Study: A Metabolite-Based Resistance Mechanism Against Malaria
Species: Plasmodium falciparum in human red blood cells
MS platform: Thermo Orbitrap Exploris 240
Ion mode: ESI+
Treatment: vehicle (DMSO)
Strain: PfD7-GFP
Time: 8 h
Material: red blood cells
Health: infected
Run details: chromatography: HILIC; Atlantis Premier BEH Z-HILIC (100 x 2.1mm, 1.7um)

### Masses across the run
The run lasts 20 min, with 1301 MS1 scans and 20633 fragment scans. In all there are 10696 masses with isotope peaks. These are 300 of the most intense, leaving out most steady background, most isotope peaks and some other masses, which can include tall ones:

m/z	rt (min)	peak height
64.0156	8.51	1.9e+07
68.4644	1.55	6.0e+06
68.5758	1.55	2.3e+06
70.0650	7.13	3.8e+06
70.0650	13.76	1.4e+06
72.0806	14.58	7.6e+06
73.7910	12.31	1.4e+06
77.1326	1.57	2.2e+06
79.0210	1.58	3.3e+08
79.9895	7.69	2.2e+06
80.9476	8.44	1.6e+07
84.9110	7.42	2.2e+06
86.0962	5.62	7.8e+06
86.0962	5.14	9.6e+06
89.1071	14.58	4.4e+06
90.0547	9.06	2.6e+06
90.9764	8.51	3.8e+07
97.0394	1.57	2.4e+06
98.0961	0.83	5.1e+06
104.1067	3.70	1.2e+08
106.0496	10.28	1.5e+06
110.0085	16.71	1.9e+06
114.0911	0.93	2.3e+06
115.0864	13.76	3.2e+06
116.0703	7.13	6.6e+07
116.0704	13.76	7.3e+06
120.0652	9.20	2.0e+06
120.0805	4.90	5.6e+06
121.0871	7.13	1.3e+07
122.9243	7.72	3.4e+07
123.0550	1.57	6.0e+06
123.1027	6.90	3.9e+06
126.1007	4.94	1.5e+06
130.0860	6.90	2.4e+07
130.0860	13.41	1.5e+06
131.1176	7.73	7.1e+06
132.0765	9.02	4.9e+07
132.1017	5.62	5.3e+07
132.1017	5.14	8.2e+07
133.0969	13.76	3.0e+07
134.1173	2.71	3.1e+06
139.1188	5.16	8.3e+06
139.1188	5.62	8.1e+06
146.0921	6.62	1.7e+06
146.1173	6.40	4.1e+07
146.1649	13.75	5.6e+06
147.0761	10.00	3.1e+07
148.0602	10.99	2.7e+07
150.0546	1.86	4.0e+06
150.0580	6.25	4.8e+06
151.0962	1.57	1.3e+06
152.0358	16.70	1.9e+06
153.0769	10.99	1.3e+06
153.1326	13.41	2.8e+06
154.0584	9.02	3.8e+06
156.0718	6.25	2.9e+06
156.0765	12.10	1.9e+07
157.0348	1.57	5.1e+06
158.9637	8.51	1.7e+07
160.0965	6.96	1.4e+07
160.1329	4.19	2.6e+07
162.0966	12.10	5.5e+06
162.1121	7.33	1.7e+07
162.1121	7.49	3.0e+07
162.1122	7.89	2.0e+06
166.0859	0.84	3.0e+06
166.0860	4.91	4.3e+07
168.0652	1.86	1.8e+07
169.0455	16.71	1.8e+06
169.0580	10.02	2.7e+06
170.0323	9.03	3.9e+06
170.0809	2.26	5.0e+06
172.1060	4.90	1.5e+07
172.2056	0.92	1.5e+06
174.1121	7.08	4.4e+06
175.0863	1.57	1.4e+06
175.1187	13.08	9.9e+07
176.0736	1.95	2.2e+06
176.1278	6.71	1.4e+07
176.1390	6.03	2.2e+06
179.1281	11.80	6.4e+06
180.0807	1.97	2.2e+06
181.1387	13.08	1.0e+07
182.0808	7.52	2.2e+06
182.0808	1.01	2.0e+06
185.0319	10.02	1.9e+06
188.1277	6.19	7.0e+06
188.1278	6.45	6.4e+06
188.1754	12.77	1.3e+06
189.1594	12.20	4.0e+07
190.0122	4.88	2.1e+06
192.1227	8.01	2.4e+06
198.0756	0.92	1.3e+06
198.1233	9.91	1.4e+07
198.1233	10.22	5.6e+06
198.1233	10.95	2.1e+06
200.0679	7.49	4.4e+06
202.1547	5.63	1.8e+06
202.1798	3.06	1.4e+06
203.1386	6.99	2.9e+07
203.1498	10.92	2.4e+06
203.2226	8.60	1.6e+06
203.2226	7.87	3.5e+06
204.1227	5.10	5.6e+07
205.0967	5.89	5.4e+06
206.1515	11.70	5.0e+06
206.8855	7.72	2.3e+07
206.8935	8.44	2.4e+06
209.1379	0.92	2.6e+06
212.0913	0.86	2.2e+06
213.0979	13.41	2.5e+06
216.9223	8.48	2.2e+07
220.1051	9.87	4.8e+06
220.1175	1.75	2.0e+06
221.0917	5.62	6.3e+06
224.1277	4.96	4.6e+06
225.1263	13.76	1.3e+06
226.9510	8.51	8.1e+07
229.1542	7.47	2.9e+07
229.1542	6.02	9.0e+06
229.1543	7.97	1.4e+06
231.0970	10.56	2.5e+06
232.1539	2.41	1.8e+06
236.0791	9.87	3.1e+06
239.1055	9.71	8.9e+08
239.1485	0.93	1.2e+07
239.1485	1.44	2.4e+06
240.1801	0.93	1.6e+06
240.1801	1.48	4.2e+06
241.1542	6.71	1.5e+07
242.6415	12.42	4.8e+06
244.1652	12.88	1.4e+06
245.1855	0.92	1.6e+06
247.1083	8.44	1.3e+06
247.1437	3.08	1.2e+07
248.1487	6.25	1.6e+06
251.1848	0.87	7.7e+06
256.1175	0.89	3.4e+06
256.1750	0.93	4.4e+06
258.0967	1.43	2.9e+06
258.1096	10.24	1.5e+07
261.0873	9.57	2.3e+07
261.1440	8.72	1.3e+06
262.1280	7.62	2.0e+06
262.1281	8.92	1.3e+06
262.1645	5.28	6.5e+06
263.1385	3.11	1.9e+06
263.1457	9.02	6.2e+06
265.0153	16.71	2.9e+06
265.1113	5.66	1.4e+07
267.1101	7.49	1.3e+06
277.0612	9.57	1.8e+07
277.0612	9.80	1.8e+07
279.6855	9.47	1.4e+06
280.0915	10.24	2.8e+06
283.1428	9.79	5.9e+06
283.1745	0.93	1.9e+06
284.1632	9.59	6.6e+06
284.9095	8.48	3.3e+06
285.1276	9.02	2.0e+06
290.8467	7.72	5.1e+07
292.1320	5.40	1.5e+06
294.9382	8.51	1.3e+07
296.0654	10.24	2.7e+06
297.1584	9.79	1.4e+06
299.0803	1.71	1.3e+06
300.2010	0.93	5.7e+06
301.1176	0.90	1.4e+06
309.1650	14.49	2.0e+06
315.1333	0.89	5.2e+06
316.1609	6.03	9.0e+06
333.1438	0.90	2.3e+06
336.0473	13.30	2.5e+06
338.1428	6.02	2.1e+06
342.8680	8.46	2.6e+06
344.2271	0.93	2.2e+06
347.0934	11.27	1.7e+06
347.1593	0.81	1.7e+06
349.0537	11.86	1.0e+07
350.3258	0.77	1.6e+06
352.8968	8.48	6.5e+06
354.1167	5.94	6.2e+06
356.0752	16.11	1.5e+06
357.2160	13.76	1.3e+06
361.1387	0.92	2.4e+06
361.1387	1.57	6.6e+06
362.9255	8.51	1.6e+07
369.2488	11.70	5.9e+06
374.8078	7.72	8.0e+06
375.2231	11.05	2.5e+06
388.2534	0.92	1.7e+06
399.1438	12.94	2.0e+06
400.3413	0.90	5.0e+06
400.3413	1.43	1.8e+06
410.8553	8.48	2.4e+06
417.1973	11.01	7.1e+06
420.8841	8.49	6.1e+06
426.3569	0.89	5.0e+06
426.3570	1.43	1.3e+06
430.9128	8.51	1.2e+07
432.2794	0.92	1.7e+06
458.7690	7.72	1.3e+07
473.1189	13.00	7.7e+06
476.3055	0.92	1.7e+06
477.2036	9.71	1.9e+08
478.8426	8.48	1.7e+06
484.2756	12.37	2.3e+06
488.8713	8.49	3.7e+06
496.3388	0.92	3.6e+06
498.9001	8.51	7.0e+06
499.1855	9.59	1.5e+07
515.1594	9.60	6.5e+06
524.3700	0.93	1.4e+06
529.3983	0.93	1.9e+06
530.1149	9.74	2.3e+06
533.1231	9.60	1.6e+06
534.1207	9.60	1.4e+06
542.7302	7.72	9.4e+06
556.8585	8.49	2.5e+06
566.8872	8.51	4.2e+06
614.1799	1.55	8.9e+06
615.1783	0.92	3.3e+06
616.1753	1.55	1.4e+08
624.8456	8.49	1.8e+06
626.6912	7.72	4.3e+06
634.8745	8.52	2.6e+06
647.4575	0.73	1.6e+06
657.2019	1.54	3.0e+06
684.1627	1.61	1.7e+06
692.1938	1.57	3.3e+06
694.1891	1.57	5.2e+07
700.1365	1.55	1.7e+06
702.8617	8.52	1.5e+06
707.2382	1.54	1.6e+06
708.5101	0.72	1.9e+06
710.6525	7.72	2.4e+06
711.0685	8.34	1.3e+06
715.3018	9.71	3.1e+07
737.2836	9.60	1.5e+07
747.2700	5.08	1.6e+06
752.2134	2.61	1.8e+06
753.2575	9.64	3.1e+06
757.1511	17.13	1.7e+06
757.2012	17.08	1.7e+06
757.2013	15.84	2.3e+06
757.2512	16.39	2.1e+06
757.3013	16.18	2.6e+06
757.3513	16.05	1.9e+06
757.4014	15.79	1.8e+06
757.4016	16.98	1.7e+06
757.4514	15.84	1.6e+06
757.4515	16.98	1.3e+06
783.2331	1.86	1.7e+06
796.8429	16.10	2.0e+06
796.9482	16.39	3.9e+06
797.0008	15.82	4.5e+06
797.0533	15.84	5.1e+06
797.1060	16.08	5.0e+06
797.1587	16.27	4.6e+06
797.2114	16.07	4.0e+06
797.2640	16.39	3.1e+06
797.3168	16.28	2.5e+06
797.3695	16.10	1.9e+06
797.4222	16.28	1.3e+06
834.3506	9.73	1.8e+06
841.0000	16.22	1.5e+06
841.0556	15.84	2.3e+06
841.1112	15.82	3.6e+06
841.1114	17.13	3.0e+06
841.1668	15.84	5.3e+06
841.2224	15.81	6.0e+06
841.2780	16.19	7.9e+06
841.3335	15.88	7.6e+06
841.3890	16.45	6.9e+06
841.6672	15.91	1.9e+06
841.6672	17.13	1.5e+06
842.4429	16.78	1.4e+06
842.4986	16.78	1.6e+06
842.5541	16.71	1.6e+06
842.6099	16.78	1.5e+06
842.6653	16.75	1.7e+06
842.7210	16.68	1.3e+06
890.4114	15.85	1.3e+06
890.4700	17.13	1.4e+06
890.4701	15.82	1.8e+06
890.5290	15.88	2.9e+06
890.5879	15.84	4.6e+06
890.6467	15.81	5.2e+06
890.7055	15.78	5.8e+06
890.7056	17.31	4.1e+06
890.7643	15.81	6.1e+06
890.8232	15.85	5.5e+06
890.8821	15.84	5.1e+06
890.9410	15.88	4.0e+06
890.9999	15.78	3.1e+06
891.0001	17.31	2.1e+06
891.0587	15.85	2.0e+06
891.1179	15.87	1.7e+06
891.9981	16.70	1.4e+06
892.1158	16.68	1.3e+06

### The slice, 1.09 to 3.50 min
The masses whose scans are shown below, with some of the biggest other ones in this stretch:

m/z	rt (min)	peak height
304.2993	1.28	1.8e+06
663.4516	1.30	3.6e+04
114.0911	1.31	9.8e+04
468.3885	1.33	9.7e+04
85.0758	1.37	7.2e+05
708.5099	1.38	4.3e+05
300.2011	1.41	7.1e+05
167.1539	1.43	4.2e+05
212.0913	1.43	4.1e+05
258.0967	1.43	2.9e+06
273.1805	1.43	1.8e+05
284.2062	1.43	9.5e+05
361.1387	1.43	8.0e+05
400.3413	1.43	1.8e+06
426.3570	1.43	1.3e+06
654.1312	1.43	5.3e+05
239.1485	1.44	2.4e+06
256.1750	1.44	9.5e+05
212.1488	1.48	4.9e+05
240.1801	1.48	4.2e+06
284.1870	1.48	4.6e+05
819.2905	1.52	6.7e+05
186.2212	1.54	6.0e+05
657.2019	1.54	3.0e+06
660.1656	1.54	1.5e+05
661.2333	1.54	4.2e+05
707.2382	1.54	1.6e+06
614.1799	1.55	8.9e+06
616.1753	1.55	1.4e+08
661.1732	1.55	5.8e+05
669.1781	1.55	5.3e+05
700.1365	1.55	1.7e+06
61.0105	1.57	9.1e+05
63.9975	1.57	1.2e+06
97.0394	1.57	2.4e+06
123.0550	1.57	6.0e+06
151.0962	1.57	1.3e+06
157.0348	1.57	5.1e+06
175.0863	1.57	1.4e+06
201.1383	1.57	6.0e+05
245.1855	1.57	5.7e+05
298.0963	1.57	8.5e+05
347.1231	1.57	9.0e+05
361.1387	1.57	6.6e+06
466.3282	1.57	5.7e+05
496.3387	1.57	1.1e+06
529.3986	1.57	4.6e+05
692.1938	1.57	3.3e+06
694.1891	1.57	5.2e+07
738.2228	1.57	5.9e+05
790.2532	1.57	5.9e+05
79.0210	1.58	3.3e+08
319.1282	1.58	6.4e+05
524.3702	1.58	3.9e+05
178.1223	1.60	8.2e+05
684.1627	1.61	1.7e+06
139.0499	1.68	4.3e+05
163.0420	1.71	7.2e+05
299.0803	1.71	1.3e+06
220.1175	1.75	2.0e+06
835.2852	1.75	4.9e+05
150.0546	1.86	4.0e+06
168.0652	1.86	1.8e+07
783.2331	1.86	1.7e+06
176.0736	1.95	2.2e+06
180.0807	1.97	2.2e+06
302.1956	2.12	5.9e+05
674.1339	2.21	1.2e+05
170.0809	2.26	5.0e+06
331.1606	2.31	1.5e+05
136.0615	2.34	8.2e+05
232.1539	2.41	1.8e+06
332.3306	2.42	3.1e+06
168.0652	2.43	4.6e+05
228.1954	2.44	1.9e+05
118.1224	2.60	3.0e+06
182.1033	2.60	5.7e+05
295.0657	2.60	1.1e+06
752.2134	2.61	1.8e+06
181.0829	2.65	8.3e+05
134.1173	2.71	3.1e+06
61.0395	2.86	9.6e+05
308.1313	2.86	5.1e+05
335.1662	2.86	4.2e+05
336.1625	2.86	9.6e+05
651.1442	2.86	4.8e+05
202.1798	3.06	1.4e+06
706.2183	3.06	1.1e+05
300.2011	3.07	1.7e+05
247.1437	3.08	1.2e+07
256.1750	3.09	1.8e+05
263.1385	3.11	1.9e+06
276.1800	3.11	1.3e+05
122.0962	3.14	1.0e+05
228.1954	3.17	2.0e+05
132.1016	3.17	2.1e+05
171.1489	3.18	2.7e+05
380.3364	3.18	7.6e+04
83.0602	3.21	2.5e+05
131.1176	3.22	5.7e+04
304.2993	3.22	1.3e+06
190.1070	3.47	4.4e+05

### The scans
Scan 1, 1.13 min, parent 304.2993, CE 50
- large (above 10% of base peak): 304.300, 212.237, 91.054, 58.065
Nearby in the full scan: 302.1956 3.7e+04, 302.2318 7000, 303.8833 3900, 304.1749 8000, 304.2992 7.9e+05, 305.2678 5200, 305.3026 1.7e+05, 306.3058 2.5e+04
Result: Benzododecinium, CCCCCCCCCCCC[N+](C)(C)Cc1ccccc1 or a close isomer (C21H38N, [M]+). Estimated probability 0.97. Likely class: Benzene and substituted derivatives.
Peak assignments: 58.065: C3H8N+; 91.054: C7H7+; 212.237: C14H30N+; 304.300: precursor

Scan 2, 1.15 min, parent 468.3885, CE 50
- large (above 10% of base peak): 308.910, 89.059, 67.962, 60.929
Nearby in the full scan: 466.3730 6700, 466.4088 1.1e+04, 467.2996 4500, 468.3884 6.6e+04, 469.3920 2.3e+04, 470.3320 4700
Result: Tentative composition C24H54NO7+. A better scan would help confirm this. Much of the strong signal is not assigned to this ion.

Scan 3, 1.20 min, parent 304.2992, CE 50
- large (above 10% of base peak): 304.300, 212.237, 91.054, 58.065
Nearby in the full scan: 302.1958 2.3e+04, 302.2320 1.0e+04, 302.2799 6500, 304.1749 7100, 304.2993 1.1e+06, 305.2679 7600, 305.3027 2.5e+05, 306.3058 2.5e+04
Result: Composition C21H38N+; not identified further. Estimated probability 1.00. Likely class: Benzene and substituted derivatives.
Peak assignments: 58.065: C3H8N+; 91.054: C7H7+; 212.237: C14H30N+; 304.300: precursor

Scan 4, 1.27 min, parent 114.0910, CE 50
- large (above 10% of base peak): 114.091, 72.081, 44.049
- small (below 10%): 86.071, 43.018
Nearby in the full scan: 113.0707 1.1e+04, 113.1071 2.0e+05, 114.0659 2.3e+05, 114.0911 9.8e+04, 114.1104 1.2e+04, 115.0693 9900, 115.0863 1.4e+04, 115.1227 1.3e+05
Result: Composition C6H12NO+; not identified further. Estimated probability 0.97.
Peak assignments: 43.018: C2H3O+; 44.049: C2H6N+; 72.081: C4H10N+; 114.091: precursor

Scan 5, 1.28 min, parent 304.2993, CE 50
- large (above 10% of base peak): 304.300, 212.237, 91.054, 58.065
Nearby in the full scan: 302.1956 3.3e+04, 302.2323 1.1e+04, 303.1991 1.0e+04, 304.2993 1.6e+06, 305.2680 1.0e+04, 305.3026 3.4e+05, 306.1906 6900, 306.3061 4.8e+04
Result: Benzododecinium, CCCCCCCCCCCC[N+](C)(C)Cc1ccccc1 or a close isomer (C21H38N, [M]+). Estimated probability 0.97. Likely class: Benzene and substituted derivatives.
Peak assignments: 58.065: C3H8N+; 91.054: C7H7+; 212.237: C14H30N+; 304.300: precursor

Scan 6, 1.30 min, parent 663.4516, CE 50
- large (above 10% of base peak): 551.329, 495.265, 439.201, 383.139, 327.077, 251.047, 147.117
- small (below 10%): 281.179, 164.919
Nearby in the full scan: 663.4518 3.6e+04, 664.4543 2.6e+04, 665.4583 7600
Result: Likely Tris(2,4-di-tert-butylphenyl)phosphate, CC(C)(C)c1ccc(OP(=O)(Oc2ccc(C(C)(C)C)cc2C(C)(C)C)Oc2ccc(C(C)(C)C)cc2C(C)(C)C)c(C(C)(C)C)c1 or a close isomer (C42H63O4P, [M+H]+). Estimated probability 0.78. Likely class: Organic phosphoric acids and derivatives.
Peak assignments: 147.117: C11H15+; 251.047: C12H12O4P+; 327.077: C18H16O4P+; 495.265: C30H40O4P+; 551.329: C34H48O4P+
Structure candidates for C42H63O4P [M+H]+, most likely first: Tris(2,4-di-tert-butylphenyl)phosphate, CC(C)(C)c1ccc(OP(=O)(Oc2ccc(C(C)(C)C)cc2C(C)(C)C)Oc2ccc(C(C)(C)C)cc2C(C)(C)C)c(C(C)(C)C)c1: 30%; tris(3,5-ditert-butylphenyl) phosphate, CC(C)(C)c1cc(OP(=O)(Oc2cc(C(C)(C)C)cc(C(C)(C)C)c2)Oc2cc(C(C)(C)C)cc(C(C)(C)C)c2)cc(C(C)(C)C)c1: 5%; tris[2-(2,4,4-trimethylpentan-2-yl)phenyl] phosphate, CC(C)(C)CC(C)(C)c1ccccc1OP(=O)(Oc1ccccc1C(C)(C)CC(C)(C)C)Oc1ccccc1C(C)(C)CC(C)(C)C: 5%; none of these: 60%

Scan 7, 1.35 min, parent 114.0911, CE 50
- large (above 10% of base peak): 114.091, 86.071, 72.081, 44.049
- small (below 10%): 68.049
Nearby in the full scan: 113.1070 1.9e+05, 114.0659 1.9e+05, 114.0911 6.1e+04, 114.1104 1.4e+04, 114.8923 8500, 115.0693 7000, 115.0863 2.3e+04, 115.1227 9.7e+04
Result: Composition C6H12NO+; not identified further. Estimated probability 0.97.
Peak assignments: 44.049: C2H6N+; 68.049: C4H6N+; 72.081: C4H10N+; 114.091: precursor

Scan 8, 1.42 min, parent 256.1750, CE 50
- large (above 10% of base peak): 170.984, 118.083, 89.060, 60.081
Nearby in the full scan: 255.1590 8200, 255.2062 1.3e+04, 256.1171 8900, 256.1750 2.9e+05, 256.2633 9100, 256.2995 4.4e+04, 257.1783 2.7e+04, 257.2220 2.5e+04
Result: Composition C10H26NO6+; not identified further. Estimated probability 0.98. Likely class: Organooxygen compounds. Another ion of the same compound would help confirm this.
Peak assignments: 89.060: C4H9O2+

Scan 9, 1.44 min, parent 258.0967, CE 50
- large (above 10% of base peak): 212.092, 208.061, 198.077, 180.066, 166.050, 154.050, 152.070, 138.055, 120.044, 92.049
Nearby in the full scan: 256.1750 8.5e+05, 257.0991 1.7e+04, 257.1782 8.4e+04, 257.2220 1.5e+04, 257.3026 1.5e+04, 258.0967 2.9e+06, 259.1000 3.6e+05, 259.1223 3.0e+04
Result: C11H16NO6+; most likely C11H15NO6 as [M+H]+. No structure assigned. Estimated probability 0.99. Likely class: Carboxylic acids and derivatives.
Peak assignments: 92.049: C6H6N+; 120.044: C7H6NO+; 138.055: C7H8NO2+; 152.070: C8H10NO2+; 154.050: C7H8NO3+; 166.050: C8H8NO3+; 180.066: C9H10NO3+; 198.077: C9H12NO4+; 208.061: C10H10NO4+; 212.092: C10H14NO4+
Structure candidates for C11H15NO6 [M+H]+, most likely first: COC(=O)CCC(C#N)(CCC(=O)O)C(=O)OC (in silico): 9%; COC(=O)C(CC(=O)O)C1N=CCCC1C(=O)O: 5%; COC(=O)C1C(C(=O)O)C2CCC1N2C(=O)OC: 3%; none of these: 83%

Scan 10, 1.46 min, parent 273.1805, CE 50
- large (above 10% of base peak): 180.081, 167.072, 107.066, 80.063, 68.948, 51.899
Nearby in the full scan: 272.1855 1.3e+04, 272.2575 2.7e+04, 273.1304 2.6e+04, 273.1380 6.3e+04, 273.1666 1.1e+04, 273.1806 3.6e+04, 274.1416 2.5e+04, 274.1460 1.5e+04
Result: Tentative composition C13H25N2O4+. Another ion of the same compound would help confirm this. Much of the strong signal is not assigned to this ion. The spectrum may be mixed.

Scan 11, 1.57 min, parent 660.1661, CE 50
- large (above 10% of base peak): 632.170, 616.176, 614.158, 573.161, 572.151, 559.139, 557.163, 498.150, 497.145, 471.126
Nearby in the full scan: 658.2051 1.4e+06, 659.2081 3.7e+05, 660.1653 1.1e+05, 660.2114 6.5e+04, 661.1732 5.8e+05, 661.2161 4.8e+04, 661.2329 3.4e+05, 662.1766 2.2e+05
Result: Losses from the precursor: CO2 to 616.176.

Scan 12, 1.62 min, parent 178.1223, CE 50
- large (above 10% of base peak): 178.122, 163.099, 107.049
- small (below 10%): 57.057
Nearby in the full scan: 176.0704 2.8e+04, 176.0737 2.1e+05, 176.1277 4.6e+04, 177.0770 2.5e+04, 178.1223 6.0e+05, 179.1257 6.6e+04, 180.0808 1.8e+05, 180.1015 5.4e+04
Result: Composition C11H16NO+; not identified further. Estimated probability 0.99.
Peak assignments: 107.049: C7H7O+; 163.099: C10H13NO+•; 178.122: precursor

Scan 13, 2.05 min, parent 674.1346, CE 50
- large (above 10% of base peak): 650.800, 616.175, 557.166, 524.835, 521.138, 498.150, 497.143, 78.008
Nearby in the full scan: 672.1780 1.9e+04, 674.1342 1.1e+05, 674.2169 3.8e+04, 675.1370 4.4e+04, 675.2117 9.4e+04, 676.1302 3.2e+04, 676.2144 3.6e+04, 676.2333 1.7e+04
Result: Not annotated.

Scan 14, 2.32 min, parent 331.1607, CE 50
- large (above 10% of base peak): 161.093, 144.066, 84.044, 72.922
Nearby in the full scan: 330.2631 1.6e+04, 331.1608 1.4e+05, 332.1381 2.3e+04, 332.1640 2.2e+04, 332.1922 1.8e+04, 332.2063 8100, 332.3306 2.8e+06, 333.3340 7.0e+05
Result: Tentative composition C13H23N4O6+. Estimated probability 0.83.
Peak assignments: 84.044: C4H6NO+; 144.066: C6H10NO3+; 161.093: C6H13N2O3+

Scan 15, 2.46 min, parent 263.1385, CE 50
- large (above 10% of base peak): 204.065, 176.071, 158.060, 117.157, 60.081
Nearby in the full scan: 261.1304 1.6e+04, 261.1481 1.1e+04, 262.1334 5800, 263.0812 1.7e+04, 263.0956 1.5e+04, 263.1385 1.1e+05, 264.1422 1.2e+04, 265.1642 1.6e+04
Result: Composition C14H19N2O3+; not identified further. Estimated probability 0.99.
Peak assignments: 60.081: C3H10N+; 158.060: C10H8NO+; 176.071: C10H10NO2+; 204.065: C11H10NO3+

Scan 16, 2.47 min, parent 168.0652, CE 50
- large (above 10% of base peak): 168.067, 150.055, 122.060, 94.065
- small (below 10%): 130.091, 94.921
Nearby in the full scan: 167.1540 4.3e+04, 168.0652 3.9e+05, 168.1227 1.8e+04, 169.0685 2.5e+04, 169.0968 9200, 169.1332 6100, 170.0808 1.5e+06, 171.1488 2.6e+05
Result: C8H10NO3+; most likely C8H9NO3 as [M+H]+. No structure assigned. Estimated probability 0.99.
Peak assignments: 94.065: C6H8N+; 122.060: C7H8NO+; 150.055: C8H8NO2+; 168.067: precursor
Structure candidates for C8H9NO3 [M+H]+, most likely first: Pyridoxal, Cc1ncc(CO)c(C=O)c1O: 15%; none of these: 85%

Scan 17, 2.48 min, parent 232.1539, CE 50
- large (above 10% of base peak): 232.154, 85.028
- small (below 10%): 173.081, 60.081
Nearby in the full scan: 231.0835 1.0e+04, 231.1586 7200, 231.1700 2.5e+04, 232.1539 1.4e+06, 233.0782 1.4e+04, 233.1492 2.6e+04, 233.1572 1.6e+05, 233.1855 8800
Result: Lipid: CAR 4:0 (C11H21NO4, [M+H]+). Branching and the place of the chain on the backbone are not determined.
Peak assignments: 60.081: C3H10N+; 85.028: C4H5O2+; 173.081: C8H13O4+; 232.154: precursor

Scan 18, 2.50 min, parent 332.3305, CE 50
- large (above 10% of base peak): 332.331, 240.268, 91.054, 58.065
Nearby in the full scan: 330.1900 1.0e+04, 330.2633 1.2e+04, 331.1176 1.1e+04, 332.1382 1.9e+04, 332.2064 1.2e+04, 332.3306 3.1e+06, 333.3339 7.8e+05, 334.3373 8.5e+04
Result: Benzyl-dimethyl-tetradecylammonium, CCCCCCCCCCCCCC[N+](C)(C)Cc1ccccc1 or a close isomer (C23H42N, [M]+). Estimated probability 0.97. Likely class: Benzene and substituted derivatives.
Peak assignments: 58.065: C3H8N+; 91.054: C7H7+; 240.268: C16H34N+; 332.331: precursor

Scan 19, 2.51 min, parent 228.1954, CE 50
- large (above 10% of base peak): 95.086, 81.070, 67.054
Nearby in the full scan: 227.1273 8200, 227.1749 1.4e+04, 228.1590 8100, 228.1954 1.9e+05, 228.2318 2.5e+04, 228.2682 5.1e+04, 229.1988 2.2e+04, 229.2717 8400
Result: Composition C13H26NO2+; not identified further. Estimated probability 1.00.
Peak assignments: 67.054: C5H7+; 81.070: C6H9+; 95.086: C7H11+

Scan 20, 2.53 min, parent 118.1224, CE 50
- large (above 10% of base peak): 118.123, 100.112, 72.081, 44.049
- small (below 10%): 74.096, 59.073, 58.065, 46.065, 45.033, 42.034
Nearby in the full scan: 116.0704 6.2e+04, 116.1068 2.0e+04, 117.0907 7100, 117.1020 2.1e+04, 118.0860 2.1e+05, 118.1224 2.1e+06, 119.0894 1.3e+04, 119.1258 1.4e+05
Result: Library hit: N,N-Diethylethanolamine; C6H15NO; [M+H]+; C(C)N(CC)CCO.
Peak assignments: 44.049: C2H6N+; 45.033: C2H5O+; 72.081: C4H10N+; 74.096: C4H12N+; 100.112: C6H14N+; 118.123: precursor

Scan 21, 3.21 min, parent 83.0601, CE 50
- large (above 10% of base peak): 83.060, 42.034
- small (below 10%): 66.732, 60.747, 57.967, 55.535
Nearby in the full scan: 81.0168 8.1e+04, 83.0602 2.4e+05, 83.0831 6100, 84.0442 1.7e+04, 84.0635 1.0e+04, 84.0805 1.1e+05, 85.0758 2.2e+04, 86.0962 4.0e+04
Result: Composition C4H7N2+; not identified further. A better scan would help confirm this. Estimated probability 0.98.
Peak assignments: 42.034: C2H4N+; 83.060: precursor

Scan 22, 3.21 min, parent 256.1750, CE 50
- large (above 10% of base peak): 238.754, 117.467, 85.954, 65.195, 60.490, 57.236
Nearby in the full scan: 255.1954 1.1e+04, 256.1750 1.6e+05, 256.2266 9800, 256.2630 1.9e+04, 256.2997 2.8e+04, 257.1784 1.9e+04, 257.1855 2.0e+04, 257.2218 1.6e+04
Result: Composition C10H26NO6+; not identified further. Another ion of the same compound would help confirm this. Much of the strong signal is not assigned to this ion.

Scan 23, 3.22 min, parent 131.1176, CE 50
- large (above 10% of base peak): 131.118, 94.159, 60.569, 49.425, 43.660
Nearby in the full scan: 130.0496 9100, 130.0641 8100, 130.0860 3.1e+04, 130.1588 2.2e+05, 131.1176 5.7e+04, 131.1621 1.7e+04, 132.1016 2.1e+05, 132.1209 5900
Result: Composition C6H15N2O+; not identified further. A better scan would help confirm this.

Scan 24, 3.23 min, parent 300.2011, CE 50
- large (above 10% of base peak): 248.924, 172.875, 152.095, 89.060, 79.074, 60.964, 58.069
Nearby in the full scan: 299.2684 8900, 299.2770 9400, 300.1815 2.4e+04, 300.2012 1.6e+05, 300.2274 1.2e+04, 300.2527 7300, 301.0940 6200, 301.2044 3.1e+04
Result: Composition C12H30NO7+; not identified further. A better scan would help confirm this. Much of the strong signal is not assigned to this ion.

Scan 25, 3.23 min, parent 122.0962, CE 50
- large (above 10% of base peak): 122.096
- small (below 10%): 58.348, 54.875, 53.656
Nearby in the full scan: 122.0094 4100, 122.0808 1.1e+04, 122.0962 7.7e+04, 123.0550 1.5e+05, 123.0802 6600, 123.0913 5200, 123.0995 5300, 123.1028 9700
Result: Composition C8H12N+; not identified further. A better scan would help confirm this.

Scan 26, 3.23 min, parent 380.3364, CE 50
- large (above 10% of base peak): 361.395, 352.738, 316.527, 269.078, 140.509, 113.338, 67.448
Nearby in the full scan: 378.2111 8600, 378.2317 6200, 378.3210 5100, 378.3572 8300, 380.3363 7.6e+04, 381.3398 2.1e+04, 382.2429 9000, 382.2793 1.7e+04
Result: Tentative composition C20H46NO5+. A better scan would help confirm this. Much of the strong signal is not assigned to this ion.

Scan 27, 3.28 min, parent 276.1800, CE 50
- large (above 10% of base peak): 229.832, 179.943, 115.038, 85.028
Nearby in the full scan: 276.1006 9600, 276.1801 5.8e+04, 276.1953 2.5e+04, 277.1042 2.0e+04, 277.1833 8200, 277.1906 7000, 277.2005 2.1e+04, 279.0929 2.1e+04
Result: Composition C13H26NO5+; not identified further. Estimated probability 0.96.
Peak assignments: 85.028: C4H5O2+; 115.038: C5H7O3+

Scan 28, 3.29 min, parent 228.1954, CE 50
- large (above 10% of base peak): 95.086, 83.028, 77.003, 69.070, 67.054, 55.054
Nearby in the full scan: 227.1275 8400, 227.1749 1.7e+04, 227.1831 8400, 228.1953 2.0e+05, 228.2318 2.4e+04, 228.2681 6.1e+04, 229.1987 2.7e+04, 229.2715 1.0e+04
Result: Composition C13H26NO2+; not identified further. Estimated probability 0.96.
Peak assignments: 55.054: C4H7+; 67.054: C5H7+; 69.070: C5H9+; 95.086: C7H11+

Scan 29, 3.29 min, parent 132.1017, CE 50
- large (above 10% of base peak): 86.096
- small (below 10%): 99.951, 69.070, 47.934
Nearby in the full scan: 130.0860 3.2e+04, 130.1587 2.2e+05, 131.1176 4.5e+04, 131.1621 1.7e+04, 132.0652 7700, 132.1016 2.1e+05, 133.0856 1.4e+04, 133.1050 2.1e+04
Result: C6H14NO2+; most likely C6H13NO2 as [M+H]+. No structure assigned. Estimated probability 0.93. Likely class: Carboxylic acids and derivatives.
Peak assignments: 69.070: C5H9+; 86.096: C5H12N+
Structure candidates for C6H13NO2 [M+H]+, most likely first: Leucine, CC(C)CC(N)C(=O)O: 37%; Isoleucine, CCC(C)C(N)C(=O)O: 8%; Norleucine, CCCCC(N)C(=O)O: 7%; none of these: 48%

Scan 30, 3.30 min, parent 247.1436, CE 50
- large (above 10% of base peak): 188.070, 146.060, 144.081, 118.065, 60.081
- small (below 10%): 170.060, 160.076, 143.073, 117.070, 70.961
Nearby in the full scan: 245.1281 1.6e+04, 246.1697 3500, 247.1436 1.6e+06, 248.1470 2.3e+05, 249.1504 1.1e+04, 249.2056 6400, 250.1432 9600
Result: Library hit: Hypaphorine; C14H18N2O2; [M+H]+; C[N+](C)(C)C(Cc1c[nH]c2ccccc12)C(=O)[O-]. (Carboxylic acids and derivatives).
Peak assignments: 60.081: C3H10N+ protonated trimethylamine; 117.070: C9H9+; 118.065: C8H8N+; 144.081: C10H10N+; 146.060: C9H8NO+; 160.076: C10H10NO+; 170.060: C11H8NO+; 188.070: C11H10NO2+

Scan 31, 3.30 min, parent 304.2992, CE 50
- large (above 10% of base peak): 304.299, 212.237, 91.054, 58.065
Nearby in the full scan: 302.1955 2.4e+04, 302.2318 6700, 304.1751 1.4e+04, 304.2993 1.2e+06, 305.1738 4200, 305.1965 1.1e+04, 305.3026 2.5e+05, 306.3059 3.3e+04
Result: Composition C21H38N+; not identified further. Estimated probability 1.00. Likely class: Benzene and substituted derivatives.
Peak assignments: 58.065: C3H8N+; 91.054: C7H7+; 212.237: C14H30N+; 304.299: precursor

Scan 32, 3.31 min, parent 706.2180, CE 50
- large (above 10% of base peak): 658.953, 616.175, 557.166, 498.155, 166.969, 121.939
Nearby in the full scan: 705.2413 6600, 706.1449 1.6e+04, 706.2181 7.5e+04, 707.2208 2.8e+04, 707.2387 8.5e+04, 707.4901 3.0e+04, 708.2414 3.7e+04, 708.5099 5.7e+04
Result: Formula C33H36F3N7O3S ([M+K]+), rings plus double bonds: 18. No structure assigned.
Peak assignments: 616.175: C31H30F3KN5OS+

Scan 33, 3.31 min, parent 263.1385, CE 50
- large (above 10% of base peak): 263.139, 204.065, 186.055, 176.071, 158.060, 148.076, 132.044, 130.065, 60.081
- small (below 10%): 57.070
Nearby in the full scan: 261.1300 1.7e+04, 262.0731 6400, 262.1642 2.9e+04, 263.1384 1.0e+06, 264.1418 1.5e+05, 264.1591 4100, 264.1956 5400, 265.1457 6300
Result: Composition C14H19N2O3+; not identified further. Estimated probability 1.00.
Peak assignments: 57.070: C4H9+; 60.081: C3H10N+; 130.065: C9H8N+; 132.044: C8H6NO+; 148.076: C9H10NO+; 158.060: C10H8NO+; 176.071: C10H10NO2+; 186.055: C11H8NO2+; 204.065: C11H10NO3+; 263.139: precursor

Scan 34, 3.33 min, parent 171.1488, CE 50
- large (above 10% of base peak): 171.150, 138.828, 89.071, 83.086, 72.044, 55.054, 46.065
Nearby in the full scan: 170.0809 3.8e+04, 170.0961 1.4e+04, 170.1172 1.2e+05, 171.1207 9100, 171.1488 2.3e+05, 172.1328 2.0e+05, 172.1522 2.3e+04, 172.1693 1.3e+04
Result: [M+H]+ of C9H18N2O: 3-Cyclohexyl-1,1-dimethylurea, CN(C)C(=O)NC1CCCCC1. Estimated probability 0.92. Likely class: Organic carbonic acids and derivatives.
Peak assignments: 46.065: C2H8N+; 55.054: C4H7+; 72.044: C3H6NO+; 83.086: C6H11+; 89.071: C3H9N2O+; 171.150: precursor
Structure candidates for C9H18N2O [M+H]+, most likely first: 3-Cyclohexyl-1,1-dimethylurea, CN(C)C(=O)NC1CCCCC1: 92%; none of these: 8%

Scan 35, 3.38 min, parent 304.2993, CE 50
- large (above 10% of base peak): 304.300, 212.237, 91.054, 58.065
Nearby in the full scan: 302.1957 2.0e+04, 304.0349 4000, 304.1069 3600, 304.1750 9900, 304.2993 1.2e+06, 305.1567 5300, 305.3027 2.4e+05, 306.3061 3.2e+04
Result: Composition C21H38N+; not identified further. Estimated probability 1.00. Likely class: Benzene and substituted derivatives.
Peak assignments: 58.065: C3H8N+; 91.054: C7H7+; 212.237: C14H30N+; 304.300: precursor

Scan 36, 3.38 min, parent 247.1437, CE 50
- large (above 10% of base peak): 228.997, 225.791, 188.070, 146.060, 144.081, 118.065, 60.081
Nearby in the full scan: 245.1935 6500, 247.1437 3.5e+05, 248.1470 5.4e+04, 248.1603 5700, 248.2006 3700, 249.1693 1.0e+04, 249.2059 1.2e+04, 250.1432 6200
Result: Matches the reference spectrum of Hypaphorine. Formula C14H18N2O2, ion [M+H]+, structure C[N+](C)(C)C(Cc1c[nH]c2ccccc12)C(=O)[O-]. Isomers are not excluded. Compound class: Organic acids and derivatives > Carboxylic acids and derivatives.
Peak assignments: 60.081: C3H10N+ protonated trimethylamine; 118.065: C8H8N+; 144.081: C10H10N+; 146.060: C9H8NO+; 188.070: C11H10NO2+

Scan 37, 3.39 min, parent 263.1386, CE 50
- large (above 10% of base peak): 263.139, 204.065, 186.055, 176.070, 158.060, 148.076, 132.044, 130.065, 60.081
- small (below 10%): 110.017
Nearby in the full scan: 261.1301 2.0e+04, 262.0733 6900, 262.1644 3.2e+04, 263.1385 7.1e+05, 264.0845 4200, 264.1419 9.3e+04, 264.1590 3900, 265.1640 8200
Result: Composition C14H19N2O3+; not identified further. Estimated probability 1.00.
Peak assignments: 60.081: C3H10N+; 130.065: C9H8N+; 132.044: C8H6NO+; 148.076: C9H10NO+; 158.060: C10H8NO+; 176.070: C10H10NO2+; 186.055: C11H8NO2+; 204.065: C11H10NO3+; 263.139: precursor

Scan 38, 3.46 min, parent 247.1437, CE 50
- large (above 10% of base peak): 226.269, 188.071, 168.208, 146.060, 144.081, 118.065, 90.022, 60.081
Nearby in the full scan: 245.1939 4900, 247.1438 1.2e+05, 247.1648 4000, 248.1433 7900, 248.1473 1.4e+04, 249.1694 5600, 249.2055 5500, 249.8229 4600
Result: Composition C14H19N2O2+; not identified further. Estimated probability 1.00.
Peak assignments: 60.081: C3H10N+; 118.065: C8H8N+; 144.081: C10H10N+; 146.060: C9H8NO+; 188.071: C11H10NO2+

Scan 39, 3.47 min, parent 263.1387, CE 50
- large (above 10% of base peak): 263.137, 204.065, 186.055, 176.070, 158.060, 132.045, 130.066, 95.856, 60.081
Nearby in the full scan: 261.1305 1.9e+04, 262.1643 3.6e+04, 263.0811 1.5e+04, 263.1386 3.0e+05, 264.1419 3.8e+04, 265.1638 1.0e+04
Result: Composition C14H19N2O3+; not identified further. Estimated probability 1.00.
Peak assignments: 60.081: C3H10N+; 130.066: C9H8N+; 132.045: C8H6NO+; 158.060: C10H8NO+; 176.070: C10H10NO2+; 186.055: C11H8NO2+; 204.065: C11H10NO3+; 263.137: precursor

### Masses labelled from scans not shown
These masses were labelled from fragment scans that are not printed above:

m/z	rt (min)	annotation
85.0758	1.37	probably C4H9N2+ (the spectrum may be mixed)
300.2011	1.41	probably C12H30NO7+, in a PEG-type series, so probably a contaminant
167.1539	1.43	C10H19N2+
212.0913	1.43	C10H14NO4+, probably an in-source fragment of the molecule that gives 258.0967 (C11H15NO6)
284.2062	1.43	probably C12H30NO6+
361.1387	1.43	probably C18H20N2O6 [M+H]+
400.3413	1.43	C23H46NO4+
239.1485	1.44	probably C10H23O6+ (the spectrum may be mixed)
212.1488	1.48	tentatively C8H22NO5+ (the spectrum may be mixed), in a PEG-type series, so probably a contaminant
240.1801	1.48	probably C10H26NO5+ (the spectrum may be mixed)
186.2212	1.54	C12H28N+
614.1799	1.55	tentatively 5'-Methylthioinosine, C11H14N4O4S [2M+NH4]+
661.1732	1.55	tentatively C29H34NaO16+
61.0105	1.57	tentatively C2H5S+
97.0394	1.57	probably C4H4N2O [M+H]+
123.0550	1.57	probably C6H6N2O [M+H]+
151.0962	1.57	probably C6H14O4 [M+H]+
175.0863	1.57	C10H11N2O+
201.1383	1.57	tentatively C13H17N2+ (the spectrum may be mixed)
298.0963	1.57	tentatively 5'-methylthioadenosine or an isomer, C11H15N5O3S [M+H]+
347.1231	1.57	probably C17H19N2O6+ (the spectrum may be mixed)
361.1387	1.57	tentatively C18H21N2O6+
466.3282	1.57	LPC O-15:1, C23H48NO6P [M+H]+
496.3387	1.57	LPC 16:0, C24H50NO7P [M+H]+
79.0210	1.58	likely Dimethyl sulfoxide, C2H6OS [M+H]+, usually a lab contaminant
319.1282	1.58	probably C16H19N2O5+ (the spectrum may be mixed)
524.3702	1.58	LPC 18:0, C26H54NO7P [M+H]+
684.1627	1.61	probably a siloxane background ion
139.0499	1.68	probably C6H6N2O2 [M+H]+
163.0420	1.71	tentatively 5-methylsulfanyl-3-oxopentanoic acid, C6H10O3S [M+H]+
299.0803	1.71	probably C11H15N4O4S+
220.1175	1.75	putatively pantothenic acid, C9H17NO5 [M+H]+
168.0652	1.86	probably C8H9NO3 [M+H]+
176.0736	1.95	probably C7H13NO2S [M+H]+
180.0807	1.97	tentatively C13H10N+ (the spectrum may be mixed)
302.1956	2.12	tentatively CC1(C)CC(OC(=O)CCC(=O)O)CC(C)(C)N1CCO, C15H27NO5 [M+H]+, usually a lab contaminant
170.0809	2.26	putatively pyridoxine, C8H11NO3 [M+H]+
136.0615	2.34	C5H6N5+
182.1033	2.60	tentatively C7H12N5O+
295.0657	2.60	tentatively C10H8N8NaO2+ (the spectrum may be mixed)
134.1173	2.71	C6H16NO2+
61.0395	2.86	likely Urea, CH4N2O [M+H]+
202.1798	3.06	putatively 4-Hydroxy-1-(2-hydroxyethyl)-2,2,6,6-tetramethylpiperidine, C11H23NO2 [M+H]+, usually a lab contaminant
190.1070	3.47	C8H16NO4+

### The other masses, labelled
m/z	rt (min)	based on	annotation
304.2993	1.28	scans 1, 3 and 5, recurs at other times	Benzododecinium or an isomer, C21H38N [M]+, usually a lab contaminant (perhaps background, or a peak's tail)
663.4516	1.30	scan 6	likely Tris(2,4-di-tert-butylphenyl)phosphate or an isomer, C42H63O4P [M+H]+, usually a lab contaminant
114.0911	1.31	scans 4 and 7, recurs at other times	C6H12NO+ (perhaps background, or a peak's tail)
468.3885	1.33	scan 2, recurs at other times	tentatively C24H54NO7+ (the spectrum may be mixed) (perhaps background, or a peak's tail)
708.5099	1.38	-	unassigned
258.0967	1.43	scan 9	probably C11H15NO6 [M+H]+
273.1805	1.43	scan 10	tentatively C13H25N2O4+ (the spectrum may be mixed)
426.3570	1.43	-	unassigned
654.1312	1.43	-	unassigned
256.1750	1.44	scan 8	probably C10H26NO6+, in a PEG-type series, so probably a contaminant
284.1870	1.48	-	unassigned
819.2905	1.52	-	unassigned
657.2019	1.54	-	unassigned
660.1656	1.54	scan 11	unassigned
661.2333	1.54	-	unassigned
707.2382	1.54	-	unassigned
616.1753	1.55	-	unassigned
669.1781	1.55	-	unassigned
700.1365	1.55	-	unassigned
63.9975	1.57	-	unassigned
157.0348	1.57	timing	probably [2M+H]+ of the molecule that gives 79.0210 (likely Dimethyl sulfoxide), usually a lab contaminant
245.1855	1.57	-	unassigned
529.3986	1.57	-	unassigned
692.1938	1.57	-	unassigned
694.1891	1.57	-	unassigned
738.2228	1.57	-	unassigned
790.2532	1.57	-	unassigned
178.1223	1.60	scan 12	C11H16NO+
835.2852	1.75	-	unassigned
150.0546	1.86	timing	probably [M+H-H2O]+ of the molecule that gives 168.0652 (C8H9NO3)
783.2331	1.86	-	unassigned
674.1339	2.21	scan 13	unassigned
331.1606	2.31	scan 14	tentatively C13H23N4O6+
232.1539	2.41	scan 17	CAR 4:0, C11H21NO4 [M+H]+
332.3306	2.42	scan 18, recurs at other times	Benzyl-dimethyl-tetradecylammonium or an isomer, C23H42N [M]+, usually a lab contaminant (perhaps background, or a peak's tail)
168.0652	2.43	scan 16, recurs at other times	probably C8H9NO3 [M+H]+ (perhaps background, or a peak's tail)
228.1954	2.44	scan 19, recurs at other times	C13H26NO2+ (perhaps background, or a peak's tail)
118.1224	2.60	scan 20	putatively N,N-Diethylethanolamine, C6H15NO [M+H]+, usually a lab contaminant
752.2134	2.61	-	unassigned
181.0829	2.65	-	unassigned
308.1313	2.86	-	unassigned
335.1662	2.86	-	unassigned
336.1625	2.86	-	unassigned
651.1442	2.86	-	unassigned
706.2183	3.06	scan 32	probably C33H36F3N7O3S [M+K]+
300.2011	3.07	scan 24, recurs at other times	probably C12H30NO7+ (the spectrum may be mixed) (perhaps background, or a peak's tail)
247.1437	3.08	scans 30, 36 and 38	putatively Hypaphorine, C14H18N2O2 [M+H]+
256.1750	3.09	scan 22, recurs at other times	probably C10H26NO6+ (the spectrum may be mixed) (perhaps background, or a peak's tail)
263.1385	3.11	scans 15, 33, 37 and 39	C14H19N2O3+
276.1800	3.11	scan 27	C13H26NO5+
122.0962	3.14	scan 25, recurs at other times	probably C8H12N+ (perhaps background, or a peak's tail)
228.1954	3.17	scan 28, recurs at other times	C13H26NO2+ (perhaps background, or a peak's tail)
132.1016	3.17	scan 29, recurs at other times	probably C6H13NO2 [M+H]+ (perhaps background, or a peak's tail)
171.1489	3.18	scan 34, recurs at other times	3-Cyclohexyl-1,1-dimethylurea, C9H18N2O [M+H]+ (perhaps background, or a peak's tail)
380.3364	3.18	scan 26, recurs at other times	tentatively C20H46NO5+ (the spectrum may be mixed) (perhaps background, or a peak's tail)
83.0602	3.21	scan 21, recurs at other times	probably C4H7N2+ (perhaps background, or a peak's tail)
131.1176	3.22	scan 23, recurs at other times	probably C6H15N2O+ (perhaps background, or a peak's tail)
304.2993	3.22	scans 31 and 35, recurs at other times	C21H38N+ (perhaps background, or a peak's tail)

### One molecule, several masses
- At 1.43 min, 2 masses probably come from one molecule, C11H15NO6: 258.0967 [M+H]+ and 212.0913 fragment.
- At 1.58 min, 2 masses probably come from one molecule, likely Dimethyl sulfoxide (C2H6OS), usually a lab contaminant: 79.0210 [M+H]+ and 157.0348 [2M+H]+.
- At 1.86 min, 2 masses probably come from one molecule, C8H9NO3: 168.0652 [M+H]+ and 150.0546 [M+H-H2O]+.